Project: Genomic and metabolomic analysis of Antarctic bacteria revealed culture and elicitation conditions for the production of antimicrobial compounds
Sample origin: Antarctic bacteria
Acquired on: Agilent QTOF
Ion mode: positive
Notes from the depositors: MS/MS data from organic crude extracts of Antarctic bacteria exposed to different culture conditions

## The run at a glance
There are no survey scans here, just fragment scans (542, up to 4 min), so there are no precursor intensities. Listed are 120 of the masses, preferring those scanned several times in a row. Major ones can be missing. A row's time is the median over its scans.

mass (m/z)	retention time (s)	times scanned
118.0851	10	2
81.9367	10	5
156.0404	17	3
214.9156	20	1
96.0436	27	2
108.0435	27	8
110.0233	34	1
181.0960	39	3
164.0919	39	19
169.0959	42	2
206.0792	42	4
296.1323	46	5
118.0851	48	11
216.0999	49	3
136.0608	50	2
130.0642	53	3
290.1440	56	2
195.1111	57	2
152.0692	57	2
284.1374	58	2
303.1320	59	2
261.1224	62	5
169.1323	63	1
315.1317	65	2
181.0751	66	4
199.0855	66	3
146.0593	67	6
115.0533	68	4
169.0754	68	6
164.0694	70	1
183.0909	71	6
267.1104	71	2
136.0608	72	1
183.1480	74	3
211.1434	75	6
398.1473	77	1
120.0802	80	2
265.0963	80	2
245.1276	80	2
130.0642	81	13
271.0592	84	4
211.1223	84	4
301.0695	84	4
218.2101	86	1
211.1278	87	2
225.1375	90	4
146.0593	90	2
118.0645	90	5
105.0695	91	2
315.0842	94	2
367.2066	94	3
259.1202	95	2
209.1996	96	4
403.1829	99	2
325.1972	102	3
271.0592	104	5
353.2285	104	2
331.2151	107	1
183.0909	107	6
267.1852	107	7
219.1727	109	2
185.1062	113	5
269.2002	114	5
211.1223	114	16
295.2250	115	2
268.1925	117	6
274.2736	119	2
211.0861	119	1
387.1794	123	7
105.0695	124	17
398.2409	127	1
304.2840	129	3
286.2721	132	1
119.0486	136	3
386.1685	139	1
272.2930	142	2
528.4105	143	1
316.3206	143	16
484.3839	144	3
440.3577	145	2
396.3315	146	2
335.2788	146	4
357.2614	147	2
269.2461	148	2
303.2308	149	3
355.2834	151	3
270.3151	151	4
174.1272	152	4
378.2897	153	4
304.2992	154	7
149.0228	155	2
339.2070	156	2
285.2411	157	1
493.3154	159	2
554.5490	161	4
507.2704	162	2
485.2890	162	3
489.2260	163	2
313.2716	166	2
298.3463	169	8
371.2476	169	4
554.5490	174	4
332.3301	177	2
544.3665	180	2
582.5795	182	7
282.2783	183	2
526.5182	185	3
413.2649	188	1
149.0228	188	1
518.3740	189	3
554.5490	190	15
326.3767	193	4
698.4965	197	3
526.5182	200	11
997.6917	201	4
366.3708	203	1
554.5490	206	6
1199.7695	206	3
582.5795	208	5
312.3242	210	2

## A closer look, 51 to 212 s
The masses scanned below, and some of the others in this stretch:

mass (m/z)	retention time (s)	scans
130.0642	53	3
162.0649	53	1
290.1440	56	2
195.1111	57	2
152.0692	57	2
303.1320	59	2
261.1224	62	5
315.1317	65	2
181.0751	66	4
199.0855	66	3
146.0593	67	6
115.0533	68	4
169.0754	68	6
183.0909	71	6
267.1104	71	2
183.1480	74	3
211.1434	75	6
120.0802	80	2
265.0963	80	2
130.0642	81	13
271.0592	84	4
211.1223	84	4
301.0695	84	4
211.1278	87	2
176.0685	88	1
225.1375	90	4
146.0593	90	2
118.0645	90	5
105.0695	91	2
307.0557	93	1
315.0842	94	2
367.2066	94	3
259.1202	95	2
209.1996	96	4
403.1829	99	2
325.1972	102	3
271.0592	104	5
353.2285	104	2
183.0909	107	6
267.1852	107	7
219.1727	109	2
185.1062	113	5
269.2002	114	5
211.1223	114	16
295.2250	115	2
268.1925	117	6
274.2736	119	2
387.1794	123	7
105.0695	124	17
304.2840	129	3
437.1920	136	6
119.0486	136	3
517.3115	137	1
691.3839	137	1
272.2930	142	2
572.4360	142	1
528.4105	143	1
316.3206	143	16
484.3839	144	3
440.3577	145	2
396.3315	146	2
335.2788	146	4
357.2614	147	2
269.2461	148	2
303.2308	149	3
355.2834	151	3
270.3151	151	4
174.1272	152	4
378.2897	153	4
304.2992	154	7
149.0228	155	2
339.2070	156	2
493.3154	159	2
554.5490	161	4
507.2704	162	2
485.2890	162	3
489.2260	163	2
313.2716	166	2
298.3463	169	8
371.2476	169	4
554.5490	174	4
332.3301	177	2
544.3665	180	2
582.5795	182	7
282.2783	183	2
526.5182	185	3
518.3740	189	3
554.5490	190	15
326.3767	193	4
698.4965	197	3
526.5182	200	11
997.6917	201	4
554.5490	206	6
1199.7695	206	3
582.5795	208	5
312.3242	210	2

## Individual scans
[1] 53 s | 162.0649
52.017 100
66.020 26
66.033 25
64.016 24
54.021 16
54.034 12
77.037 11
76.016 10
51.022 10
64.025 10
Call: Likely formula C8H7N3O ([M+H]+, ion C8H8N3O+).
Assigned peaks:
77.037 C6H5+ (loss of C2H3N3O)
66.033 C4H4N+ (loss of C4H4N2O)
54.034 C3H4N+ (loss of C5H4N2O)
52.017 C3H2N+ (loss of C5H6N2O)
51.022 C4H3+ (loss of C4H5N3O)

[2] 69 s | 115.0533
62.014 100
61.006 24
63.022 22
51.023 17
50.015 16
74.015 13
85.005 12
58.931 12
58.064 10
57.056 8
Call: Ion formula C9H7+; adduct and structure open. May be an in-source fragment.
Assigned peaks:
63.022 C5H3+ (loss of C4H4)
51.023 C4H3+ (loss of C5H4)

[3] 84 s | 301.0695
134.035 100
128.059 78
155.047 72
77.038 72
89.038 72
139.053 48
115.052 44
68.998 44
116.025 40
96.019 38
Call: Ion formula C16H13O6+; adduct and structure open.
Assigned peaks:
155.047 C11H7O+ (loss of C5H6O5)
139.053 C11H7+ (loss of C5H6O6)
89.038 C7H5+
77.038 C6H5+
68.998 C3HO2+

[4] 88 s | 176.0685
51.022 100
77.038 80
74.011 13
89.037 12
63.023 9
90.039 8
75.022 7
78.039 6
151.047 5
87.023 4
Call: Ion formula C10H10NO2+; adduct and structure open.
Assigned peaks:
89.037 C7H5+ (loss of C3H5NO2)
77.038 C6H5+ (loss of C4H5NO2)
63.023 C5H3+ (loss of C5H7NO2)
51.022 C4H3+ (loss of C6H7NO2)

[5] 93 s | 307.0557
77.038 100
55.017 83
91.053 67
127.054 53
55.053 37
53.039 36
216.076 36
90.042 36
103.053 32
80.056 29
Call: Ion formula C16H12NaO5+; adduct and structure open. Another ion of the same compound would help confirm this.
Assigned peaks:
127.054 C10H7+ (loss of C6H5NaO5)
77.038 C6H5+
55.053 C4H7+
55.017 C3H3O+
53.039 C4H5+

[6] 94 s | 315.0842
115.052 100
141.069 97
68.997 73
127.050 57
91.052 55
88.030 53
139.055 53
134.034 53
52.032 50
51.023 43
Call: Ion formula C17H15O6+; adduct and structure open.
Assigned peaks:
141.069 C11H9+ (loss of C6H6O6)
139.055 C11H7+ (loss of C6H8O6)
115.052 C9H7+
68.997 C3HO2+
51.023 C4H3+

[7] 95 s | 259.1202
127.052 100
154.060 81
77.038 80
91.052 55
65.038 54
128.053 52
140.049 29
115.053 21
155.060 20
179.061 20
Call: Likely formula C18H14N2 ([M+H]+, ion C18H15N2+).
Chance of each structure for C18H14N2 [M+H]+:
1-benzyl-9H-pyrido[3,4-b]indole, c1ccc(Cc2nccc3c2[nH]c2ccccc23)cc1 (9%)
Marinoquinoline C, c1ccc(Cc2nc3ccccc3c3cc[nH]c23)cc1 (4%)
something else (87%)
Assigned peaks:
179.061 C12H7N2+ (loss of C6H8)
155.060 C10H7N2+ (loss of C8H8)
140.049 C10H6N+ (loss of C8H9N)
127.052 C10H7+ (loss of C8H8N2)
115.053 C9H7+ (loss of C9H8N2)
77.038 C6H5+ (loss of C12H10N2)
65.038 C5H5+ (loss of C13H10N2)

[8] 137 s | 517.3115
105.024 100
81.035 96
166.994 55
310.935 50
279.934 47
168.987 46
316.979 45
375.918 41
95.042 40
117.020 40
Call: Fragments with one fitting formula: 81.035 C5H5O+. No formula scored well. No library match.

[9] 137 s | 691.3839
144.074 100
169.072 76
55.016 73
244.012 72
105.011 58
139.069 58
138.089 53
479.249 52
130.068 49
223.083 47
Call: No formula scored well. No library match.

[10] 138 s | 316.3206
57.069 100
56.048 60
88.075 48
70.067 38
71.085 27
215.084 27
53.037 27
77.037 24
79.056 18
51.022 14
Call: Ion formula C19H42NO2+; adduct and structure open. Likely class: Fatty Acyls.
Assigned peaks:
71.085 C5H11+
57.069 C4H9+
53.037 C4H5+
51.022 C4H3+

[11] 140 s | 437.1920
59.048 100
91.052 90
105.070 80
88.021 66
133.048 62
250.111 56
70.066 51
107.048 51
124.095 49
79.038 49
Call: Fragments with one fitting formula: 105.070 C8H9+, 79.038 C2H7O3+, 70.066 C4H8N+, 59.048 C3H7O+. No formula scored well. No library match.

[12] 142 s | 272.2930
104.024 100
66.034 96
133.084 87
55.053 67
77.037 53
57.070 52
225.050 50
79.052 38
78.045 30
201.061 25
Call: Best ion formula, uncertain: C17H38NO+. This scan alone may not settle the call. Much of the strong signal is not assigned to this ion.

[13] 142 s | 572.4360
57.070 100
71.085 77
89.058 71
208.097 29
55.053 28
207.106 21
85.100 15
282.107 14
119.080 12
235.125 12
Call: Best ion formula, uncertain: C28H62NO10+. This scan alone may not settle the call.
Assigned peaks:
208.097 C11H14NO3+
89.058 C4H9O2+
85.100 C6H13+
71.085 C5H11+
57.070 C4H9+
55.053 C4H7+

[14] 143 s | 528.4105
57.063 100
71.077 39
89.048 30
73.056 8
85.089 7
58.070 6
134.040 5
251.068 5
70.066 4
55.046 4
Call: Best ion formula, uncertain: C26H58NO9+. This scan alone may not settle the call. Much of the strong signal is not assigned to this ion.

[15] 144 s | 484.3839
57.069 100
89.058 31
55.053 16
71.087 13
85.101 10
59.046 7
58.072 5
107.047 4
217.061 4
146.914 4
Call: Tentatively CCCCCCCCCCOCCOCCOCCOCCOCCOCCOCCO or a related isomer (C24H50O8, [M+NH4]+). Likely class: Organooxygen compounds. This scan alone may not settle the call.
Assigned peaks:
85.101 C6H13+
57.069 C4H9+
55.053 C4H7+

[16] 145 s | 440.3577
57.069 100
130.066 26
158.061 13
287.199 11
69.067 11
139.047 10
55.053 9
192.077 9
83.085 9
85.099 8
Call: Best ion formula, uncertain: C22H50NO7+.
Assigned peaks:
83.085 C6H11+
57.069 C4H9+
55.053 C4H7+

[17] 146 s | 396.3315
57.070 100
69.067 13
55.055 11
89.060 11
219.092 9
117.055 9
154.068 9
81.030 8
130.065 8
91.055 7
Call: Best ion formula, uncertain: C20H46NO6+.
Chance of each structure for C20H42O6 [M+NH4]+:
2-[2-[2-[2-(2-decoxyethoxy)ethoxy]ethoxy]ethoxy]ethanol, CCCCCCCCCCOCCOCCOCCOCCOCCO (44%)
something else (56%)
Assigned peaks:
117.055 C5H9O3+
91.055 C7H7+
89.060 C4H9O2+
57.070 C4H9+
55.055 C4H7+

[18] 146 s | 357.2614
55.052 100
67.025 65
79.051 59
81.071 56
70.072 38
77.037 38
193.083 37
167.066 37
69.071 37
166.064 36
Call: Ion formula C20H37O5+; adduct and structure open. This scan alone may not settle the call. Much of the strong signal is not assigned to this ion.

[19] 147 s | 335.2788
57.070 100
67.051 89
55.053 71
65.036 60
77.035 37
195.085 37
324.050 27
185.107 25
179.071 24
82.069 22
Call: Best ion formula, uncertain: C18H39O5+. This scan alone may not settle the call. Much of the strong signal is not assigned to this ion.

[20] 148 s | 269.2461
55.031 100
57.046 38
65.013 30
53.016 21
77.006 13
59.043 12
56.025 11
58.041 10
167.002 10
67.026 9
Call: Best ion formula, uncertain: C17H33O2+. This scan alone may not settle the call. Much of the strong signal is not assigned to this ion.

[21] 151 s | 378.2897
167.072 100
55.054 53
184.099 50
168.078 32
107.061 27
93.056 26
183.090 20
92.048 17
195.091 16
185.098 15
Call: Fragments with one fitting formula: 55.054 C4H7+. No formula scored well. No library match.

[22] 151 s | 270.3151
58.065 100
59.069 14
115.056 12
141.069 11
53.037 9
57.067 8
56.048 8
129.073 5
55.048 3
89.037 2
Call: Ion formula C18H40N+; adduct and structure open. Likely class: Organonitrogen compounds.
Chance of each structure:
Dimethyldioctylammonium, CCCCCCCC[N+](C)(C)CCCCCCCC as [M]+ (10%)
N,N-dimethylhexadecan-1-amine, CCCCCCCCCCCCCCCCN(C)C as [M+H]+ (8%)
something else (82%)
Assigned peaks:
58.065 C3H8N+

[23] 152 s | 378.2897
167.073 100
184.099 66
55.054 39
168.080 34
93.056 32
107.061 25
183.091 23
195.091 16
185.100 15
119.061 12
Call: Fragments with one fitting formula: 55.054 C4H7+. Formula candidates: C25H36N3+, score 0.43. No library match.

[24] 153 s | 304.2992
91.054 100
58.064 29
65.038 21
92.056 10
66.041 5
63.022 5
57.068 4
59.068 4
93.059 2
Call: Likely Benzododecinium, CCCCCCCCCCCC[N+](C)(C)Cc1ccccc1 or a close isomer (C21H38N, [M]+). Likely class: Benzene and substituted derivatives.
Assigned peaks:
91.054 C7H7+
65.038 C5H5+
63.022 C5H3+
58.064 C3H8N+

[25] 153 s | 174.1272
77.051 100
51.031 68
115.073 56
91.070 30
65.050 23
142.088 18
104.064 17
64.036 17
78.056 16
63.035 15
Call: Ion formula C12H16N+; adduct and structure open. This scan alone may not settle the call. Much of the strong signal is not assigned to this ion.

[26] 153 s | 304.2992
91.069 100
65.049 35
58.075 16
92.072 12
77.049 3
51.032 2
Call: Ion formula C21H38N+; adduct and structure open. Much of the strong signal is not assigned to this ion.

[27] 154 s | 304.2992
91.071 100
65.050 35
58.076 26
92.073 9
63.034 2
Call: Ion formula C21H38N+; adduct and structure open. Much of the strong signal is not assigned to this ion.

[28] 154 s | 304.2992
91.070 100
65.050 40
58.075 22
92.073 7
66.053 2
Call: Ion formula C21H38N+; adduct and structure open. Much of the strong signal is not assigned to this ion.

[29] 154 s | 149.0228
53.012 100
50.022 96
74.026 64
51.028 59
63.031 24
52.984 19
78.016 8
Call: Best ion formula, uncertain: C8H5O3+. Much of the strong signal is not assigned to this ion.

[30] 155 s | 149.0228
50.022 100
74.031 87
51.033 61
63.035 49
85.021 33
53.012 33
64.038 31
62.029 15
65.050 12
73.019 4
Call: Best ion formula, uncertain: C8H5O3+. Much of the strong signal is not assigned to this ion.

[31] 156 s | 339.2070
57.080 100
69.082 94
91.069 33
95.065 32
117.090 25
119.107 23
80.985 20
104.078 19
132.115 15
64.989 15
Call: Best ion formula, uncertain: C21H27N2O2+. This scan alone may not settle the call. Much of the strong signal is not assigned to this ion.

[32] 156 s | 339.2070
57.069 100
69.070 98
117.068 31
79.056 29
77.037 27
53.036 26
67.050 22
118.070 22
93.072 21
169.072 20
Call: Best ion formula, uncertain: C21H27N2O2+. This scan alone may not settle the call.
Assigned peaks:
117.068 C9H9+
77.037 C6H5+
69.070 C5H9+
57.069 C4H9+

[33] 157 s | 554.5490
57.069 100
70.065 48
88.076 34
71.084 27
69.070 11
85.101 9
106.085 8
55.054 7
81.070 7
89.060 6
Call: Best ion formula, uncertain: C35H72NO3+.
Assigned peaks:
85.101 C6H13+
81.070 C6H9+
71.084 C5H11+
69.070 C5H9+
57.069 C4H9+
55.054 C4H7+

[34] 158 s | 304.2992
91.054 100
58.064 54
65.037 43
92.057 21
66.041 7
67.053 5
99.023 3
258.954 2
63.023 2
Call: Likely Benzododecinium, CCCCCCCCCCCC[N+](C)(C)Cc1ccccc1 or a close isomer (C21H38N, [M]+). Likely class: Benzene and substituted derivatives.
Assigned peaks:
91.054 C7H7+
67.053 C5H7+
65.037 C5H5+
58.064 C3H8N+

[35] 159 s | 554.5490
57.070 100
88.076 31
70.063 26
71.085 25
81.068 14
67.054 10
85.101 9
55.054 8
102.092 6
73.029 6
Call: Best ion formula, uncertain: C35H72NO3+.
Assigned peaks:
85.101 C6H13+
81.068 C6H9+
73.029 C3H5O2+
71.085 C5H11+
67.054 C5H7+
57.070 C4H9+
55.054 C4H7+

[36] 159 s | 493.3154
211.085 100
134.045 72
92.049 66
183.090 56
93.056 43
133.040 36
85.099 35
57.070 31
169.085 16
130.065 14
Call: Fragments with one fitting formula: 130.065 C9H8N+, 92.049 C6H6N+, 57.070 C4H9+. No formula scored well. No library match.

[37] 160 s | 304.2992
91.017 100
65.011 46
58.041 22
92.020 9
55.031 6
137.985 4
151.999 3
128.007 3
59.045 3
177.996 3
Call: Ion formula C21H38N+; adduct and structure open. This scan alone may not settle the call. Much of the strong signal is not assigned to this ion.

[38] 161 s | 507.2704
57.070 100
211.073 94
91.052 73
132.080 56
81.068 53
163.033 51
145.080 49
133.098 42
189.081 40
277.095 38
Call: Fragments with one fitting formula: 57.070 C4H9+. No formula scored well. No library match.

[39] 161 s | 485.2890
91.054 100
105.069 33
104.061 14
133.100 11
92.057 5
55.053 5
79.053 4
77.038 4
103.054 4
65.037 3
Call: [M+H]+ of C29H40O6, probably CCCc1ccc(C2OC(C(O)CO)C3OC(c4ccc(CCC)cc4)OC(CCC)C3O2)cc1.
Chance of each structure for C29H40O6 [M+H]+:
CCCc1ccc(C2OC(C(O)CO)C3OC(c4ccc(CCC)cc4)OC(CCC)C3O2)cc1 (76%)
something else (24%)
Assigned peaks:
133.100 C10H13+
105.069 C8H9+
91.054 C7H7+ benzyl/tropylium
79.053 C6H7+
55.053 C4H7+

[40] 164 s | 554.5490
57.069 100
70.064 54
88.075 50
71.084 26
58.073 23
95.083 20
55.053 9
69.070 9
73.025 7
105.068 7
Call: Best ion formula, uncertain: C35H72NO3+.
Assigned peaks:
105.068 C8H9+
71.084 C5H11+
69.070 C5H9+
57.069 C4H9+
55.053 C4H7+

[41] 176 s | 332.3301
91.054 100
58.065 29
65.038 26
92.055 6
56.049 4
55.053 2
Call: Ion formula C23H42N+; adduct and structure open. Likely class: Benzene and substituted derivatives.
Assigned peaks:
91.054 C7H7+
65.038 C5H5+
58.065 C3H8N+

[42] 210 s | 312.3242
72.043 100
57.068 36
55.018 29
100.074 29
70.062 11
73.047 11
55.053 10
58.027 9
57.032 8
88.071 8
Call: Likely formula C20H41NO ([M+H]+, ion C20H42NO+). Likely class: Fatty Acyls.
Chance of each structure for C20H41NO [M+H]+:
N,N-dimethyloctadecanamide, CCCCCCCCCCCCCCCCCC(=O)N(C)C (43%)
something else (57%)
Assigned peaks:
100.074 C5H10NO+
72.043 C3H6NO+
58.027 C2H4NO+
57.068 C4H9+
57.032 C3H5O+
55.053 C4H7+
55.018 C3H3O+

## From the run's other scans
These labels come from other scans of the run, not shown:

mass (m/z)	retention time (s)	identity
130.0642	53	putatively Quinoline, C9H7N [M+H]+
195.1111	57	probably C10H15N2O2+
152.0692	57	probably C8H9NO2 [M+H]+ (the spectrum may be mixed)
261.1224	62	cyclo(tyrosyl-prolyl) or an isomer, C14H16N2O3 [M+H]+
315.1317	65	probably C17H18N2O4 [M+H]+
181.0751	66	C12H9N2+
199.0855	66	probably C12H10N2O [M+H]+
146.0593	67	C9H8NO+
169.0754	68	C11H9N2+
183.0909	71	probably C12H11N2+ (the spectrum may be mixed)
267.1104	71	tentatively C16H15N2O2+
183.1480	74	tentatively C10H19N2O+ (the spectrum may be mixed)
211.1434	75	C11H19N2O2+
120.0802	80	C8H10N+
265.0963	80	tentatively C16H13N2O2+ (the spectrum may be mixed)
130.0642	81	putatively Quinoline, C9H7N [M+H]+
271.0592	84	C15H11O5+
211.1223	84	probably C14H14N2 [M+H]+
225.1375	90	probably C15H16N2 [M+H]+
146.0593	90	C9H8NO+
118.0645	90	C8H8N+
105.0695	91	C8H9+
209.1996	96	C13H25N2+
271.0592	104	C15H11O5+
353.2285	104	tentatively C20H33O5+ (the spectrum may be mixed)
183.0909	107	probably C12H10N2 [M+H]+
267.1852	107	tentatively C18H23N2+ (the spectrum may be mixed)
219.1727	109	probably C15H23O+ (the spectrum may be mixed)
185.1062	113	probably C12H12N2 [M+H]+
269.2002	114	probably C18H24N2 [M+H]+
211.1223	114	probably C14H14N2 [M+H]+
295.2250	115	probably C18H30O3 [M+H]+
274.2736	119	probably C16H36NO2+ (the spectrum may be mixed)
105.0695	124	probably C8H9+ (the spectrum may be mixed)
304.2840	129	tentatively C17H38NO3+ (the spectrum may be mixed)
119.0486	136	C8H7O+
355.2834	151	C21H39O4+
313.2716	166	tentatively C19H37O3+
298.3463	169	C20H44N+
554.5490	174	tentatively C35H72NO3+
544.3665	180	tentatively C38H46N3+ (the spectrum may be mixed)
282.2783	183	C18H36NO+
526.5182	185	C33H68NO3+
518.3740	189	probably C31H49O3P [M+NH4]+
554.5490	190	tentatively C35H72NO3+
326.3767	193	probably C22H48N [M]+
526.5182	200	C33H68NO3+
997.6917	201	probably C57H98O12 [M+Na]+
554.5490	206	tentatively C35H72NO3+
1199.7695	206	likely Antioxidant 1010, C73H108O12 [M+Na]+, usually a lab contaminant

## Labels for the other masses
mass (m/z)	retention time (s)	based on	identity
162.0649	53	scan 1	probably C8H7N3O [M+H]+
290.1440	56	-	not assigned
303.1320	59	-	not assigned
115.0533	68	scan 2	probably C9H7+
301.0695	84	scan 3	C16H13O6+
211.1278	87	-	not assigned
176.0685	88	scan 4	C10H10NO2+
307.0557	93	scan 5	probably C16H12NaO5+
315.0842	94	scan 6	C17H15O6+
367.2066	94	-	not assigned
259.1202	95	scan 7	probably C18H14N2 [M+H]+
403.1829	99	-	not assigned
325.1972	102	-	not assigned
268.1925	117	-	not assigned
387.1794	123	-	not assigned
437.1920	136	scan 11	not assigned
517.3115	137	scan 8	not assigned
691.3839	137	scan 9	not assigned
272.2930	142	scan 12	tentatively C17H38NO+ (the spectrum may be mixed)
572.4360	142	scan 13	tentatively C28H62NO10+, in a PEG-type series, so probably a contaminant
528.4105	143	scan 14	tentatively C26H58NO9+ (the spectrum may be mixed), in a PEG-type series, so probably a contaminant
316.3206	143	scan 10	C19H42NO2+
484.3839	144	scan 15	tentatively CCCCCCCCCCOCCOCCOCCOCCOCCOCCOCCO or an isomer, C24H50O8 [M+NH4]+, usually a lab contaminant
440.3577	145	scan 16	tentatively C22H50NO7+, in a PEG-type series, so probably a contaminant
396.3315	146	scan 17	tentatively C20H46NO6+, in a PEG-type series, so probably a contaminant
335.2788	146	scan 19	tentatively C18H39O5+ (the spectrum may be mixed)
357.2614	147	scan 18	probably C20H37O5+ (the spectrum may be mixed)
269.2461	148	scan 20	tentatively C17H33O2+ (the spectrum may be mixed)
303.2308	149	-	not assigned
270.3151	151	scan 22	C18H40N+
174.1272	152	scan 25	probably C12H16N+ (the spectrum may be mixed)
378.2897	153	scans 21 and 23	not assigned
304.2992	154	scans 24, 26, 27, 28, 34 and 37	likely Benzododecinium or an isomer, C21H38N [M]+, usually a lab contaminant
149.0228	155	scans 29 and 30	tentatively C8H5O3+ (the spectrum may be mixed)
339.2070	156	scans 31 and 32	tentatively C21H27N2O2+ (the spectrum may be mixed)
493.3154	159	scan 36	not assigned
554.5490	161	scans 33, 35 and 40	tentatively C35H72NO3+
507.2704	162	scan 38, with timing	probably [M+Na]+ of the molecule that gives 485.2890 (C29H40O6)
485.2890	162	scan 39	likely CCCc1ccc(C2OC(C(O)CO)C3OC(c4ccc(CCC)cc4)OC(CCC)C3O2)cc1, C29H40O6 [M+H]+
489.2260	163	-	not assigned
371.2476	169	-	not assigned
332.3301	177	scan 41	C23H42N+
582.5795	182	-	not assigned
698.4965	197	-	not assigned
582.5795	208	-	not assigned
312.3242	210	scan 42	probably C20H41NO [M+H]+

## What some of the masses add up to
- At 162 s, 2 masses probably come from one molecule, likely CCCc1ccc(C2OC(C(O)CO)C3OC(c4ccc(CCC)cc4)OC(CCC)C3O2)cc1 (C29H40O6): 485.2890 [M+H]+ and 507.2704 [M+Na]+.